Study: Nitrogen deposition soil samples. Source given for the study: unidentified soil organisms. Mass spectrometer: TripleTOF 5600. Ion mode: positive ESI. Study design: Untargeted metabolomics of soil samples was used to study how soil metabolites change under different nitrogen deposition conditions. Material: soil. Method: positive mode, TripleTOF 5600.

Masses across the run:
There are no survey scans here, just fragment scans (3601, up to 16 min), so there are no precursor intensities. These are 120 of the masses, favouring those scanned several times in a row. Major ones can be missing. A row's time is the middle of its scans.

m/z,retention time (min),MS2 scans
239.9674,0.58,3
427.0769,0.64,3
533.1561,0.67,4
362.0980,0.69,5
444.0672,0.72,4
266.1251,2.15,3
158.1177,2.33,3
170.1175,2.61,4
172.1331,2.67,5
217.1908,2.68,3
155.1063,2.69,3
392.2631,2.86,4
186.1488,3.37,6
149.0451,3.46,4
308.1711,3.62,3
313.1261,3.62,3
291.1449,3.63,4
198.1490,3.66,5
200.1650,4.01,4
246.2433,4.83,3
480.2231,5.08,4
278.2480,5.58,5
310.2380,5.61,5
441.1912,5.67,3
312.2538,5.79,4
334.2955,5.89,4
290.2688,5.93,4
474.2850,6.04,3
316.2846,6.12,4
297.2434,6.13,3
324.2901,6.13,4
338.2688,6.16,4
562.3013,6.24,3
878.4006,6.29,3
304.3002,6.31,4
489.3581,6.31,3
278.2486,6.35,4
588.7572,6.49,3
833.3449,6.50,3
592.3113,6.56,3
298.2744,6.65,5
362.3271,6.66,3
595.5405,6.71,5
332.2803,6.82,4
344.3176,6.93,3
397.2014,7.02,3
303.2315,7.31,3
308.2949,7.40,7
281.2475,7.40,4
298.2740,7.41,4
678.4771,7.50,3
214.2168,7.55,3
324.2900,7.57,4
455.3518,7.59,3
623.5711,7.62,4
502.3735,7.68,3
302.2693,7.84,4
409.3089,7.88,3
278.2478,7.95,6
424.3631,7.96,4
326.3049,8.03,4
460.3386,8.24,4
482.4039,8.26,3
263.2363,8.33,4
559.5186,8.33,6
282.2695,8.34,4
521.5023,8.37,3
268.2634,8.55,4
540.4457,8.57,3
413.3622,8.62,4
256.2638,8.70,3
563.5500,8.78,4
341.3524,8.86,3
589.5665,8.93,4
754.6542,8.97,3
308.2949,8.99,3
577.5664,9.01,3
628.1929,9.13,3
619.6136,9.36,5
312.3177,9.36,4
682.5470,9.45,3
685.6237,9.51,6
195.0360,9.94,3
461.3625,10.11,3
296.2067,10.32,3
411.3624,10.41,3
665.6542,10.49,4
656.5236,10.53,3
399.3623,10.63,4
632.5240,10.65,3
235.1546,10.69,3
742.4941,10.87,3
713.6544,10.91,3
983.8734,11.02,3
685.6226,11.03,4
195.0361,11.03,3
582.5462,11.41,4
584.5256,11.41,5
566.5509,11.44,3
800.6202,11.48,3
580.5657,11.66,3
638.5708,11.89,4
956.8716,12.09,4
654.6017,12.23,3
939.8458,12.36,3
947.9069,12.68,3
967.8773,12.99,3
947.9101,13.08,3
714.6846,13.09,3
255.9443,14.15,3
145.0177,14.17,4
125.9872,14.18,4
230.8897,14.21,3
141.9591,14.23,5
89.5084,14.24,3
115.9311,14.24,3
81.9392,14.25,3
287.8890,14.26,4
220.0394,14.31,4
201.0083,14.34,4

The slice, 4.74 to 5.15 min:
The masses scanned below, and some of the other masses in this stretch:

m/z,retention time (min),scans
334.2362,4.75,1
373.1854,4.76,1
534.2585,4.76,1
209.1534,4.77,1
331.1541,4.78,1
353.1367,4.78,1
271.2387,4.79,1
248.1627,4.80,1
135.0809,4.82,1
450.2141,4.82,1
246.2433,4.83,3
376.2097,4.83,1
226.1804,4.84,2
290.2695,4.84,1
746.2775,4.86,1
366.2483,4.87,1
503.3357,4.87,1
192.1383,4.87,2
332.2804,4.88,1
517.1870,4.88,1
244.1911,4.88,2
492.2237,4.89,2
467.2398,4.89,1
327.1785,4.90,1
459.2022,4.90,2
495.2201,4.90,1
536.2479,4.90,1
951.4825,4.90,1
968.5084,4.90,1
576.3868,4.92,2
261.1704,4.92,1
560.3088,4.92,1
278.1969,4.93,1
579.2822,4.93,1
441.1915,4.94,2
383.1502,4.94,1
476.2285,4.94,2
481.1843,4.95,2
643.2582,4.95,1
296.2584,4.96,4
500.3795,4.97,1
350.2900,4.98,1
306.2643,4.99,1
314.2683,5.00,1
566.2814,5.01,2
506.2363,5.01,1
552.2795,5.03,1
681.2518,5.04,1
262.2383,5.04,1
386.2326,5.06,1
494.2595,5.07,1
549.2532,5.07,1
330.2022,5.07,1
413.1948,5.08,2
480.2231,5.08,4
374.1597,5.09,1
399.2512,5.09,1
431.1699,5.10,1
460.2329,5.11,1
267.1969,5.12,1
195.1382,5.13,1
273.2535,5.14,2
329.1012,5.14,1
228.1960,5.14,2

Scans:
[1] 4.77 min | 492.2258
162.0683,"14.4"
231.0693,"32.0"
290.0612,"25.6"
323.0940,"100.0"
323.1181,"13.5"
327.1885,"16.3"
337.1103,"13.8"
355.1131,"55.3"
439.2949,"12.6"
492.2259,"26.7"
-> Ion formula C25H34NO9+; adduct and structure open. Some main peaks are unassigned, so the spectrum may be mixed.

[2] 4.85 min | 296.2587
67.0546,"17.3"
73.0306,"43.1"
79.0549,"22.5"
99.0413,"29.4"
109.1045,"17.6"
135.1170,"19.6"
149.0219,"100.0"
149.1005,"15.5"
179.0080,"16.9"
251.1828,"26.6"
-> Best ion formula, uncertain: C18H34NO2+. Some main peaks are unassigned, so the spectrum may be mixed.

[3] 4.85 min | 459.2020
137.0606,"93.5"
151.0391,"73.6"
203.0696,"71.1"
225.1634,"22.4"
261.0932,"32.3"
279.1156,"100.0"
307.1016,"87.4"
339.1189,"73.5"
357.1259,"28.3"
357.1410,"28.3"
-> Best ion formula, uncertain: C25H31O8+. Another ion of the same compound would help confirm this. Confidence 0.74.
Assigned peaks:
- 279.1156 = C22H15+
- 225.1634 = C17H21+
- 203.0696 = C12H11O3+
- 151.0391 = C8H7O3+
- 137.0606 = C8H9O2+

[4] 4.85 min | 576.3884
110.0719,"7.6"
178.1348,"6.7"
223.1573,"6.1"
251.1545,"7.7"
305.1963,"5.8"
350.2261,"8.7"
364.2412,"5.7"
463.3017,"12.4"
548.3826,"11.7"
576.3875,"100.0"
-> Best ion formula, uncertain: C29H50N7O5+. This scan alone may not settle the call. Confidence 0.86.
Assigned peaks:
- 576.3875 = C29H50N7O5+ (precursor)
- 463.3017 = C23H39N6O4+
- 251.1545 = C17H19N2+
- 178.1348 = C10H16N3+
- 110.0719 = C5H8N3+

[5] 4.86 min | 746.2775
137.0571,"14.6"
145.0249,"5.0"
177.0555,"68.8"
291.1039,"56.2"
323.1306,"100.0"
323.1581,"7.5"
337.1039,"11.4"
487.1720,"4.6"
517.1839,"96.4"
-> C40H44NO13+; most likely C40H40O13 as [M+NH4]+. No structure assigned. Confidence 0.98.
Candidates for C40H40O13 [M+NH4]+, with the chance of each:
- COc1cc(C=CC(=O)OCCC(O)c2cc(OC)c3c(c2)C(COC(=O)C=Cc2ccc(O)c(OC)c2)C(c2ccc(O)c(OC)c2)O3)ccc1O (in silico): 14%
- COc1cc(C=CC(=O)OCC=Cc2ccc(OC(COC(=O)C=Cc3ccc(O)c(OC)c3)C(O)c3ccc(O)c(OC)c3)c(OC)c2)ccc1O (in silico): 5%
- not listed: 81%
Assigned peaks:
- 517.1839 = C30H29O8+
- 323.1306 = C20H19O4+
- 291.1039 = C19H15O3+
- 177.0555 = C10H9O3+

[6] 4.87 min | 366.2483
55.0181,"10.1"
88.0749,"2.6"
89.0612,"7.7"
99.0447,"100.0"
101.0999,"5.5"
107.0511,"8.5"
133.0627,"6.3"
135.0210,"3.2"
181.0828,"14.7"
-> Tentatively C=CC(=O)OCCOCCOCCOCCOCCOCCCC (C17H32O7, [M+NH4]+). Confidence 0.62. Class: Carboxylic acids and derivatives.
Candidates for C17H32O7 [M+NH4]+, with the chance of each:
- C=CC(=O)OCCOCCOCCOCCOCCOCCCC: 62%
- not listed: 38%
Assigned peaks:
- 99.0447 = C5H7O2+
- 89.0612 = C4H9O2+
- 55.0181 = C3H3O+

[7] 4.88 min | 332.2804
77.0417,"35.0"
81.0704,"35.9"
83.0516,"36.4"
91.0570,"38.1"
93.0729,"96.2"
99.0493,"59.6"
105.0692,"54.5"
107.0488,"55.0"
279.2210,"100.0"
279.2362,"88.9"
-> Ion formula C18H38NO4+; adduct and structure open. This scan alone may not settle the call.

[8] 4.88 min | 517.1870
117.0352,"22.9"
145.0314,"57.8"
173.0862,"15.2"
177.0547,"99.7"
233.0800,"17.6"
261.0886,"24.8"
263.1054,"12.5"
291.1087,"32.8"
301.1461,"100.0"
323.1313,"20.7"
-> Best ion formula, uncertain: C30H29O8+. This scan alone may not settle the call. Confidence 0.72.
Assigned peaks:
- 323.1313 = C20H19O4+
- 301.1461 = C18H21O4+
- 291.1087 = C12H19O8+
- 263.1054 = C18H15O2+
- 233.0800 = C13H13O4+
- 177.0547 = C10H9O3+
- 117.0352 = C8H5O+

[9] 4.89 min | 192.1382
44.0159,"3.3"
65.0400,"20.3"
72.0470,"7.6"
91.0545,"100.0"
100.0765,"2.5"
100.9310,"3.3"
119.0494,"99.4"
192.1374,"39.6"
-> Ion formula C12H18NO+; adduct and structure open. Confidence 1.00. Class: Benzene and substituted derivatives.
Assigned peaks:
- 192.1374 = C12H18NO+ (precursor)
- 119.0494 = C8H7O+ loss of C4H11N
- 91.0545 = C7H7+
- 65.0400 = C5H5+

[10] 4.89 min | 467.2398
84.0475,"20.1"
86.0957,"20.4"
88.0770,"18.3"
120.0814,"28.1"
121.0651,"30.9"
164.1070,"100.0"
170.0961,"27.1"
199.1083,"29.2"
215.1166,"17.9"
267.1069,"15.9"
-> Fragments with one fitting formula: 120.0814 C8H10N+, 88.0770 C4H10NO+, 86.0957 C5H12N+. Often a marker: 120.0814 (phenylalanine immonium), 86.0957 (leucine or isoleucine immonium); isomers are possible.

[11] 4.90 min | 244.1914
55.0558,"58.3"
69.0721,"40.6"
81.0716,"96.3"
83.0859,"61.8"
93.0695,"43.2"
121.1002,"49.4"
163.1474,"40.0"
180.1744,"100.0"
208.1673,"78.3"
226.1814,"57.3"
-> C13H26NO3+; most likely C13H25NO3 as [M+H]+. No structure assigned. Confidence 0.96. Class: Fatty Acyls.
Candidates for C13H25NO3 [M+H]+, with the chance of each:
- 13-amino-13-oxotridecanoic acid, NC(=O)CCCCCCCCCCCC(=O)O (in silico): 19%
- not listed: 81%
Assigned peaks:
- 226.1814 = C13H24NO2+ loss of H2O
- 180.1744 = C12H22N+ loss of CH2O2 + H2O
- 163.1474 = C12H19+
- 121.1002 = C9H13+
- 93.0695 = C7H9+
- 83.0859 = C6H11+
- 81.0716 = C6H9+
- 55.0558 = C4H7+

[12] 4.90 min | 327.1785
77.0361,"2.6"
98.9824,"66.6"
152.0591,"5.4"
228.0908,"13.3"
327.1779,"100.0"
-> Best ion formula, uncertain: C15H28NaO6+. Another ion of the same compound would help confirm this.

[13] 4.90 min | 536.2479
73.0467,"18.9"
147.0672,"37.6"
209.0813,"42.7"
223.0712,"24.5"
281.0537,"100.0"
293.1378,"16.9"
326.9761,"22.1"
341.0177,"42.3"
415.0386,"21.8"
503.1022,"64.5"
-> Reads as siloxane background ion. Confidence 0.95.

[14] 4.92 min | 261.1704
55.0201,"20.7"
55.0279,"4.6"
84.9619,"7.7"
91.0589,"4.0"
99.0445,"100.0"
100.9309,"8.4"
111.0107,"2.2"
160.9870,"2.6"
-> C13H25O5+; most likely C13H24O5 as [M+H]+. No structure assigned. Confidence 0.81. Class: Carboxylic acids and derivatives.
Candidates for C13H24O5 [M+H]+, with the chance of each:
- 2-[2-(2-butoxyethoxy)ethoxy]ethyl prop-2-enoate, C=CC(=O)OCCOCCOCCOCCCC: 46%
- not listed: 54%
Assigned peaks:
- 99.0445 = C5H7O2+

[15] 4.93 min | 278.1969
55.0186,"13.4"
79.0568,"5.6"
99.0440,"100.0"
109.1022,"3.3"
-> Comes out with scan 14, and the two masses fit one molecule, C13H24O5, as [M+H]+ there and [M+NH4]+ here. The ion is then C13H28NO5+.
Assigned peaks:
- 99.0440 = C5H7O2+
- 55.0186 = C3H3O+

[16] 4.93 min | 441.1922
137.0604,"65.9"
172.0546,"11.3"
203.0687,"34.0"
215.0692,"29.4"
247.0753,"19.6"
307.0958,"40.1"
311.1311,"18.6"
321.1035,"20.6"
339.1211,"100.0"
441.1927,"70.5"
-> Likely COc1cc(C2Oc3c(OC)cc(C=CC=O)cc3C2COC(=O)CC(C)C)ccc1O (C25H28O7, [M+H]+). Confidence 0.71.
Candidates for C25H28O7 [M+H]+, with the chance of each:
- COc1cc(C2Oc3c(OC)cc(C=CC=O)cc3C2COC(=O)CC(C)C)ccc1O: 71%
- not listed: 29%
Assigned peaks:
- 441.1927 = C25H29O7+ (precursor)
- 339.1211 = C20H19O5+
- 311.1311 = C19H19O4+
- 307.0958 = C19H15O4+
- 247.0753 = C17H11O2+
- 215.0692 = C13H11O3+
- 137.0604 = C8H9O2+

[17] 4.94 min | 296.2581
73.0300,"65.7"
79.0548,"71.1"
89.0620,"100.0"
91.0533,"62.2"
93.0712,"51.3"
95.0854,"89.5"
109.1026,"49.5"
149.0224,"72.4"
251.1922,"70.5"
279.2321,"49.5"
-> Ion formula C18H34NO2+; adduct and structure open. Confidence 0.99.
Assigned peaks:
- 279.2321 = C18H31O2+ loss of NH3
- 109.1026 = C8H13+
- 95.0854 = C7H11+
- 93.0712 = C7H9+
- 91.0533 = C7H7+
- 79.0548 = C6H7+
- 73.0300 = C3H5O2+

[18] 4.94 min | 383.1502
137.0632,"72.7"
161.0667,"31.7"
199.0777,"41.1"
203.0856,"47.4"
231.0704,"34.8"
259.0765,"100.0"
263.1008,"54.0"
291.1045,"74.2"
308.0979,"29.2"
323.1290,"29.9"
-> Ion formula C22H23O6+; adduct and structure open. This scan alone may not settle the call. Some main peaks are unassigned, so the spectrum may be mixed.

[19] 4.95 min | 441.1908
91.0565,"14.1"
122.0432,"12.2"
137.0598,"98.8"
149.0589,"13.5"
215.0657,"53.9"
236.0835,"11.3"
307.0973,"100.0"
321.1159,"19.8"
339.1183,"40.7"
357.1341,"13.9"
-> C25H29O7+; most likely C25H28O7 as [M+H]+. No structure assigned. Confidence 0.85.
Candidates for C25H28O7 [M+H]+, with the chance of each:
- COc1cc(C2Oc3c(OC)cc(C=CC=O)cc3C2COC(=O)CC(C)C)ccc1O: 47%
- not listed: 53%
Assigned peaks:
- 357.1341 = C20H21O6+ loss of C5H8O
- 321.1159 = C20H17O4+
- 307.0973 = C19H15O4+
- 149.0589 = C9H9O2+
- 137.0598 = C8H9O2+

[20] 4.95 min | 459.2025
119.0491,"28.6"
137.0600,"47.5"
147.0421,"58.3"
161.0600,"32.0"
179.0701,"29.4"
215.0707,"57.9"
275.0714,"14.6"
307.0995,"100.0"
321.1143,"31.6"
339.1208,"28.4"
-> Best ion formula, uncertain: C25H31O8+. Another ion of the same compound would help confirm this. Confidence 0.82.
Assigned peaks:
- 339.1208 = C20H19O5+
- 215.0707 = C13H11O3+
- 179.0701 = C10H11O3+
- 161.0600 = C10H9O2+
- 137.0600 = C8H9O2+
- 119.0491 = C8H7O+

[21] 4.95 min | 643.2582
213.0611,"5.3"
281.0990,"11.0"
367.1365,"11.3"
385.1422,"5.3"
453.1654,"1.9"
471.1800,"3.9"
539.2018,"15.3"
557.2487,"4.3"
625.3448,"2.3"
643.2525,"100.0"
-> Tentatively CC(O)CC(=O)OC(C)CC(=O)OC(C)CC(=O)OC(C)CC(=O)OC(C)CC(=O)OC(C)CC(=O)OC(C)CC(=O)O (C28H44O15, [M+Na]+). Confidence 0.69. Class: Carboxylic acids and derivatives. Another ion of the same compound would help confirm this.
Assigned peaks:
- 643.2525 = C28H44NaO15+ (precursor)
- 539.2018 = C22H35O15+
- 453.1654 = C18H29O13+
- 213.0611 = C6H13O8+

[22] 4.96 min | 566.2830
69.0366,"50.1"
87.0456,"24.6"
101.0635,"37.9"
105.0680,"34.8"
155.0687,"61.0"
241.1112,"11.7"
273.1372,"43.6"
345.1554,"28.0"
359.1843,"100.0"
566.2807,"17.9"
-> Ion formula C25H44NO13+; adduct and structure open. This scan alone may not settle the call.

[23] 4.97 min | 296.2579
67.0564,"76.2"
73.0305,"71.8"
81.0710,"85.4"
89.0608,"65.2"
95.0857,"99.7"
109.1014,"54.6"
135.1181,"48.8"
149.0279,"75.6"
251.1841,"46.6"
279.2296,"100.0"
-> Ion formula C18H34NO2+; adduct and structure open.

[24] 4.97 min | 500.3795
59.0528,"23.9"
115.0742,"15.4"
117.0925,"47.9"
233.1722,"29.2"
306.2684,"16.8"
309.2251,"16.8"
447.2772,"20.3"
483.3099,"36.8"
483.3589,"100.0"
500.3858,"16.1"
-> Tentatively PPG (8), CC(O)COC(C)COC(C)COC(C)COC(C)COC(C)COC(C)COC(C)CO (C24H50O9, [M+NH4]+). Confidence 0.56.
Candidates for C24H50O9 [M+NH4]+, with the chance of each:
- PPG (8), CC(O)COC(C)COC(C)COC(C)COC(C)COC(C)COC(C)COC(C)CO: 56%
- not listed: 44%
Assigned peaks:
- 500.3858 = C24H54NO9+ (precursor)
- 483.3589 = C24H51O9+ loss of NH3
- 117.0925 = C6H13O2+
- 115.0742 = C6H11O2+

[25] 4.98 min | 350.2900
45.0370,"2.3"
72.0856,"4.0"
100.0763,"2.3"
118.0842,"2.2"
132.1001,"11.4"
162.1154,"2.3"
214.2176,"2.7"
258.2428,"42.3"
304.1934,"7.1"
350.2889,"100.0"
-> Formula candidates: C18H40NO5+, score 0.21.

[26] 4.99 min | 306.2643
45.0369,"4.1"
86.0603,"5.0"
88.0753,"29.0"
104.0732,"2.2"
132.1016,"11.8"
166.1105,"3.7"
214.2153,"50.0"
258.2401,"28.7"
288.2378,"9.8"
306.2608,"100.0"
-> Fragments with one fitting formula: 88.0753 C4H10NO+, 86.0603 C4H8NO+.

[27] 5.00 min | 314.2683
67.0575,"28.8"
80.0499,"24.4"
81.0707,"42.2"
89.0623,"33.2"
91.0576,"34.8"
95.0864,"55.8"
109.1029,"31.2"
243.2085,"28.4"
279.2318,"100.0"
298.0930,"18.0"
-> Best ion formula, uncertain: C18H36NO3+. Another ion of the same compound would help confirm this.

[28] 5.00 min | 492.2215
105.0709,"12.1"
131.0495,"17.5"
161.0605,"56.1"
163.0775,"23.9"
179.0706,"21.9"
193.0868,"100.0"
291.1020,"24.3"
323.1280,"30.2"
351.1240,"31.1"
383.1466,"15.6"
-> C25H34NO9+; most likely C25H30O9 as [M+NH4]+. No structure assigned. Confidence 0.97. Class: Phenols.
Candidates for C25H30O9 [M+NH4]+, with the chance of each:
- COCC=Cc1ccc(OC(COC(C)=O)C(OC(C)=O)c2ccc(O)c(OC)c2)c(OC)c1 (in silico): 9%
- COc1cc(C(OC)C(COC(C)=O)Oc2ccc(C=CCOC(C)=O)cc2OC)ccc1O (in silico): 8%
- not listed: 83%
Assigned peaks:
- 383.1466 = C22H23O6+
- 193.0868 = C11H13O3+
- 179.0706 = C10H11O3+
- 161.0605 = C10H9O2+
- 131.0495 = C9H7O+
- 105.0709 = C8H9+

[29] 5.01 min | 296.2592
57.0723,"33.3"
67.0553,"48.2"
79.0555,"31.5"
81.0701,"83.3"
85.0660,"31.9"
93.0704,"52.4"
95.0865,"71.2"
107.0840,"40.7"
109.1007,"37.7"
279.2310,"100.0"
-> Best ion formula, uncertain: C18H34NO2+. Confidence 0.90.
Assigned peaks:
- 279.2310 = C18H31O2+ loss of NH3
- 109.1007 = C8H13+
- 95.0865 = C7H11+
- 93.0704 = C7H9+
- 85.0660 = C5H9O+
- 81.0701 = C6H9+
- 79.0555 = C6H7+
- 67.0553 = C5H7+

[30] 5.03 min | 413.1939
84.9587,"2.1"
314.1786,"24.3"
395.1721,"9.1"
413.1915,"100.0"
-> Best ion formula, uncertain: C22H30NaO6+. Another ion of the same compound would help confirm this.

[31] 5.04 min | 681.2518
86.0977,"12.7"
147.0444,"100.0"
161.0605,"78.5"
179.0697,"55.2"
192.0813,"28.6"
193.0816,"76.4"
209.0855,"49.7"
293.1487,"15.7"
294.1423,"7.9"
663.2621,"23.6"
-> Fragments with one fitting formula: 86.0977 C5H12N+. Formula candidates: C31H41N2O15+, score 0.09.

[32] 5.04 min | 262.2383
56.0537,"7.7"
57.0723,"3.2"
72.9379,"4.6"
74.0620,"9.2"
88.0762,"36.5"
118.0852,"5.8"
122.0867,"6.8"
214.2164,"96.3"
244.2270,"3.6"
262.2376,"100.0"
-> C14H32NO3+; most likely C14H31NO3 as [M+H]+. No structure assigned. Confidence 0.80.
Candidates for C14H31NO3 [M+H]+, with the chance of each:
- N,N-bis(2-hydroxyethyl)decan-1-amine oxide, CCCCCCCCCC[N+]([O-])(CCO)CCO: 35%
- not listed: 65%
Assigned peaks:
- 262.2376 = C14H32NO3+ (precursor)
- 214.2164 = C13H28NO+ loss of CH4O2
- 118.0852 = C5H12NO2+
- 88.0762 = C4H10NO+

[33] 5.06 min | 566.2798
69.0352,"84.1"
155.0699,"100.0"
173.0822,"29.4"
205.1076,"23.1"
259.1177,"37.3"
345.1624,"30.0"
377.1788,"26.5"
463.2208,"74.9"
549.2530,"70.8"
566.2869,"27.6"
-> Ion formula C25H44NO13+; adduct and structure open. Confidence 0.94.
Assigned peaks:
- 566.2869 = C25H44NO13+ (precursor)
- 549.2530 = C25H41O13+ loss of NH3
- 463.2208 = C21H35O11+
- 377.1788 = C17H29O9+
- 259.1177 = C12H19O6+
- 205.1076 = C9H17O5+
- 173.0822 = C8H13O4+
- 155.0699 = C8H11O3+
- 69.0352 = C4H5O+

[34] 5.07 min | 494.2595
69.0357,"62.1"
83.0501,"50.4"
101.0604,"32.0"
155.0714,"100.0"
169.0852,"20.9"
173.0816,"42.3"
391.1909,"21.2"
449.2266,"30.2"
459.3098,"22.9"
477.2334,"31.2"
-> Ion formula C22H40NO11+; adduct and structure open. Confidence 0.99. Class: Carboxylic acids and derivatives.
Assigned peaks:
- 477.2334 = C22H37O11+ loss of NH3
- 173.0816 = C8H13O4+
- 169.0852 = C9H13O3+
- 155.0714 = C8H11O3+
- 101.0604 = C5H9O2+
- 83.0501 = C5H7O+

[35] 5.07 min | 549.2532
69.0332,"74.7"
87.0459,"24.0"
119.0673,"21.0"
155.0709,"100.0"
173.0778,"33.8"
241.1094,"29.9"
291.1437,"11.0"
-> Best ion formula, uncertain: C25H41O13+. Confidence 0.80. Class: Carboxylic acids and derivatives.
Assigned peaks:
- 291.1437 = C13H23O7+
- 241.1094 = C12H17O5+
- 155.0709 = C8H11O3+
- 69.0332 = C4H5O+

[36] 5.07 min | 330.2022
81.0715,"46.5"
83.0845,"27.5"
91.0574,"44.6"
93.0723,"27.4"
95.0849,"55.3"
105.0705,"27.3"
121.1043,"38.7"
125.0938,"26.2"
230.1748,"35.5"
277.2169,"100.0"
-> Ion formula C18H29NNaO3+; adduct and structure open. Another ion of the same compound would help confirm this. Confidence 0.90.
Assigned peaks:
- 277.2169 = C18H29O2+ loss of NNaO
- 230.1748 = C12H24NO3+
- 125.0938 = C6H14NaO+
- 105.0705 = C8H9+
- 83.0845 = C6H11+
- 81.0715 = C6H9+

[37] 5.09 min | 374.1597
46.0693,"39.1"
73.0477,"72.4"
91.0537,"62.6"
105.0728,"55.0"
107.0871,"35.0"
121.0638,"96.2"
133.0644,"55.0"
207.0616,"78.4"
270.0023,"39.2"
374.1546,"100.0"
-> Fragments with one fitting formula: 107.0871 C8H11+.

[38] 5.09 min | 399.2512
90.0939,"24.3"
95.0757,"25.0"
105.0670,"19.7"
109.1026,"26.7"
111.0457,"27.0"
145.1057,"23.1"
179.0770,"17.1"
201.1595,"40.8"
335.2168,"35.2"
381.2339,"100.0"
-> Fragments with one fitting formula: 111.0457 C6H7O2+, 109.1026 C8H13+.

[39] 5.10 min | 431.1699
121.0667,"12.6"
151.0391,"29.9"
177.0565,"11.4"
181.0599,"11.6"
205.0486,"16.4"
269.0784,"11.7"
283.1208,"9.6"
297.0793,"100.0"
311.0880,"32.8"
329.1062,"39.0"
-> Best ion formula, uncertain: C23H27O8+. Confidence 0.62.
Assigned peaks:
- 329.1062 = C18H17O6+
- 297.0793 = C17H13O5+
- 283.1208 = C14H19O6+
- 205.0486 = C11H9O4+
- 177.0565 = C10H9O3+
- 151.0391 = C8H7O3+
- 121.0667 = C8H9O+

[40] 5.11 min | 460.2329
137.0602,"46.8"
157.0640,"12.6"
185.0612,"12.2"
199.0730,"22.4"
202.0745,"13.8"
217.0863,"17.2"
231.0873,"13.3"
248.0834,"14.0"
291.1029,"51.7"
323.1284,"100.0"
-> C25H34NO7+; most likely C25H30O7 as [M+NH4]+. No structure assigned. Some main peaks are unassigned, so the spectrum may be mixed.

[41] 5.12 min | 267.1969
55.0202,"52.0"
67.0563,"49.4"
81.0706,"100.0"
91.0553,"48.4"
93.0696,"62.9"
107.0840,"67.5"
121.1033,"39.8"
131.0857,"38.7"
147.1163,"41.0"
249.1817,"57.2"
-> Best ion formula, uncertain: C16H27O3+. This scan alone may not settle the call.

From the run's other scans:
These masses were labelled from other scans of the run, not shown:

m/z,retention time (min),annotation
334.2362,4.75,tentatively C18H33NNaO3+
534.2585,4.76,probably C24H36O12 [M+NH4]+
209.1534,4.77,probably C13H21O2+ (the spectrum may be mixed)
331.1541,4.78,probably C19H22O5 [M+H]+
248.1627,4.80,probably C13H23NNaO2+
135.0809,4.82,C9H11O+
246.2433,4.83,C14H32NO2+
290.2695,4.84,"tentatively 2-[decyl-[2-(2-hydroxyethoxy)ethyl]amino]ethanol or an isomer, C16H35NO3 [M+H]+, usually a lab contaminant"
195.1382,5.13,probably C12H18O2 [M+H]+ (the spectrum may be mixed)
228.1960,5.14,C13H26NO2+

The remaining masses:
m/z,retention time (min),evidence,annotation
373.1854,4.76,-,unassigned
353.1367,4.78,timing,probably [M+Na]+ of the molecule that gives 331.1541 (C19H22O5)
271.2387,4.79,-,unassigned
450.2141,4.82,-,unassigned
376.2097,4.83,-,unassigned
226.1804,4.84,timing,probably [M+H-H2O]+ of the molecule that gives 244.1911 (C13H25NO3)
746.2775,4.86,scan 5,probably C40H40O13 [M+NH4]+
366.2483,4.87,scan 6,"tentatively C=CC(=O)OCCOCCOCCOCCOCCOCCCC, C17H32O7 [M+NH4]+, usually a lab contaminant"
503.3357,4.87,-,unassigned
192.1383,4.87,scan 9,C12H18NO+
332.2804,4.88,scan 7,probably C18H38NO4+
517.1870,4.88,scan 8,tentatively C30H29O8+
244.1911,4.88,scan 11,probably C13H25NO3 [M+H]+
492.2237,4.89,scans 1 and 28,probably C25H30O9 [M+NH4]+
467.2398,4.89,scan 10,unassigned
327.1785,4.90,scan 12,tentatively C15H28NaO6+
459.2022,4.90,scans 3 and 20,tentatively C25H31O8+
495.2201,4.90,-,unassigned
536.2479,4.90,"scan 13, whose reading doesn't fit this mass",unassigned
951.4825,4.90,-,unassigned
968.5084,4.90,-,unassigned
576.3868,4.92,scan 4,tentatively C29H50N7O5+
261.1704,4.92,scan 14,probably C13H24O5 [M+H]+
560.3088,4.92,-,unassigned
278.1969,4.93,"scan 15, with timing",probably [M+NH4]+ of the molecule that gives 261.1704 (C13H24O5)
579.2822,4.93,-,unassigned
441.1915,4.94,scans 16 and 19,"likely COc1cc(C2Oc3c(OC)cc(C=CC=O)cc3C2COC(=O)CC(C)C)ccc1O, C25H28O7 [M+H]+"
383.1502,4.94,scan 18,probably C22H23O6+ (the spectrum may be mixed)
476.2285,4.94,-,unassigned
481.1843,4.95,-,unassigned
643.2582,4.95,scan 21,"tentatively CC(O)CC(=O)OC(C)CC(=O)OC(C)CC(=O)OC(C)CC(=O)OC(C)CC(=O)OC(C)CC(=O)OC(C)CC(=O)O, C28H44O15 [M+Na]+, usually a lab contaminant"
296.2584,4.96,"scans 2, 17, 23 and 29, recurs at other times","tentatively C18H34NO2+ (the spectrum may be mixed) (perhaps background, or a peak's tail)"
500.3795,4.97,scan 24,"tentatively PPG (8), C24H50O9 [M+NH4]+, usually a lab contaminant"
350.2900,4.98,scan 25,unassigned
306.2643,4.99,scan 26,unassigned
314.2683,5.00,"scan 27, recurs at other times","tentatively C18H36NO3+ (perhaps background, or a peak's tail)"
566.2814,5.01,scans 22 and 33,probably C25H44NO13+
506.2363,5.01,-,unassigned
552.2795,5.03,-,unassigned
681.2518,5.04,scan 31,unassigned
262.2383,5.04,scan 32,probably C14H31NO3 [M+H]+
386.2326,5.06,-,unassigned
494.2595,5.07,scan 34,C22H40NO11+
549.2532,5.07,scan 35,tentatively C25H41O13+
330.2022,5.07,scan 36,probably C18H29NNaO3+
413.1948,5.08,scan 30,tentatively C22H30NaO6+
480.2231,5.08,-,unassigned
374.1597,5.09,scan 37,unassigned
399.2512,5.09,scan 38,unassigned
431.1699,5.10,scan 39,tentatively C23H27O8+
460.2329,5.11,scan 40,probably C25H30O7 [M+NH4]+ (the spectrum may be mixed)
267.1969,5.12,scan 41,tentatively C16H27O3+
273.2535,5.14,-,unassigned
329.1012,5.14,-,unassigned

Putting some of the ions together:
- At 4.78 min, 2 masses probably come from one molecule, C19H22O5: 331.1541 [M+H]+ and 353.1367 [M+Na]+.
- At 4.88 min, 2 masses probably come from one molecule, C13H25NO3: 244.1911 [M+H]+ and 226.1804 [M+H-H2O]+.
- At 4.92 min, 2 masses probably come from one molecule, C13H24O5: 261.1704 [M+H]+ and 278.1969 [M+NH4]+.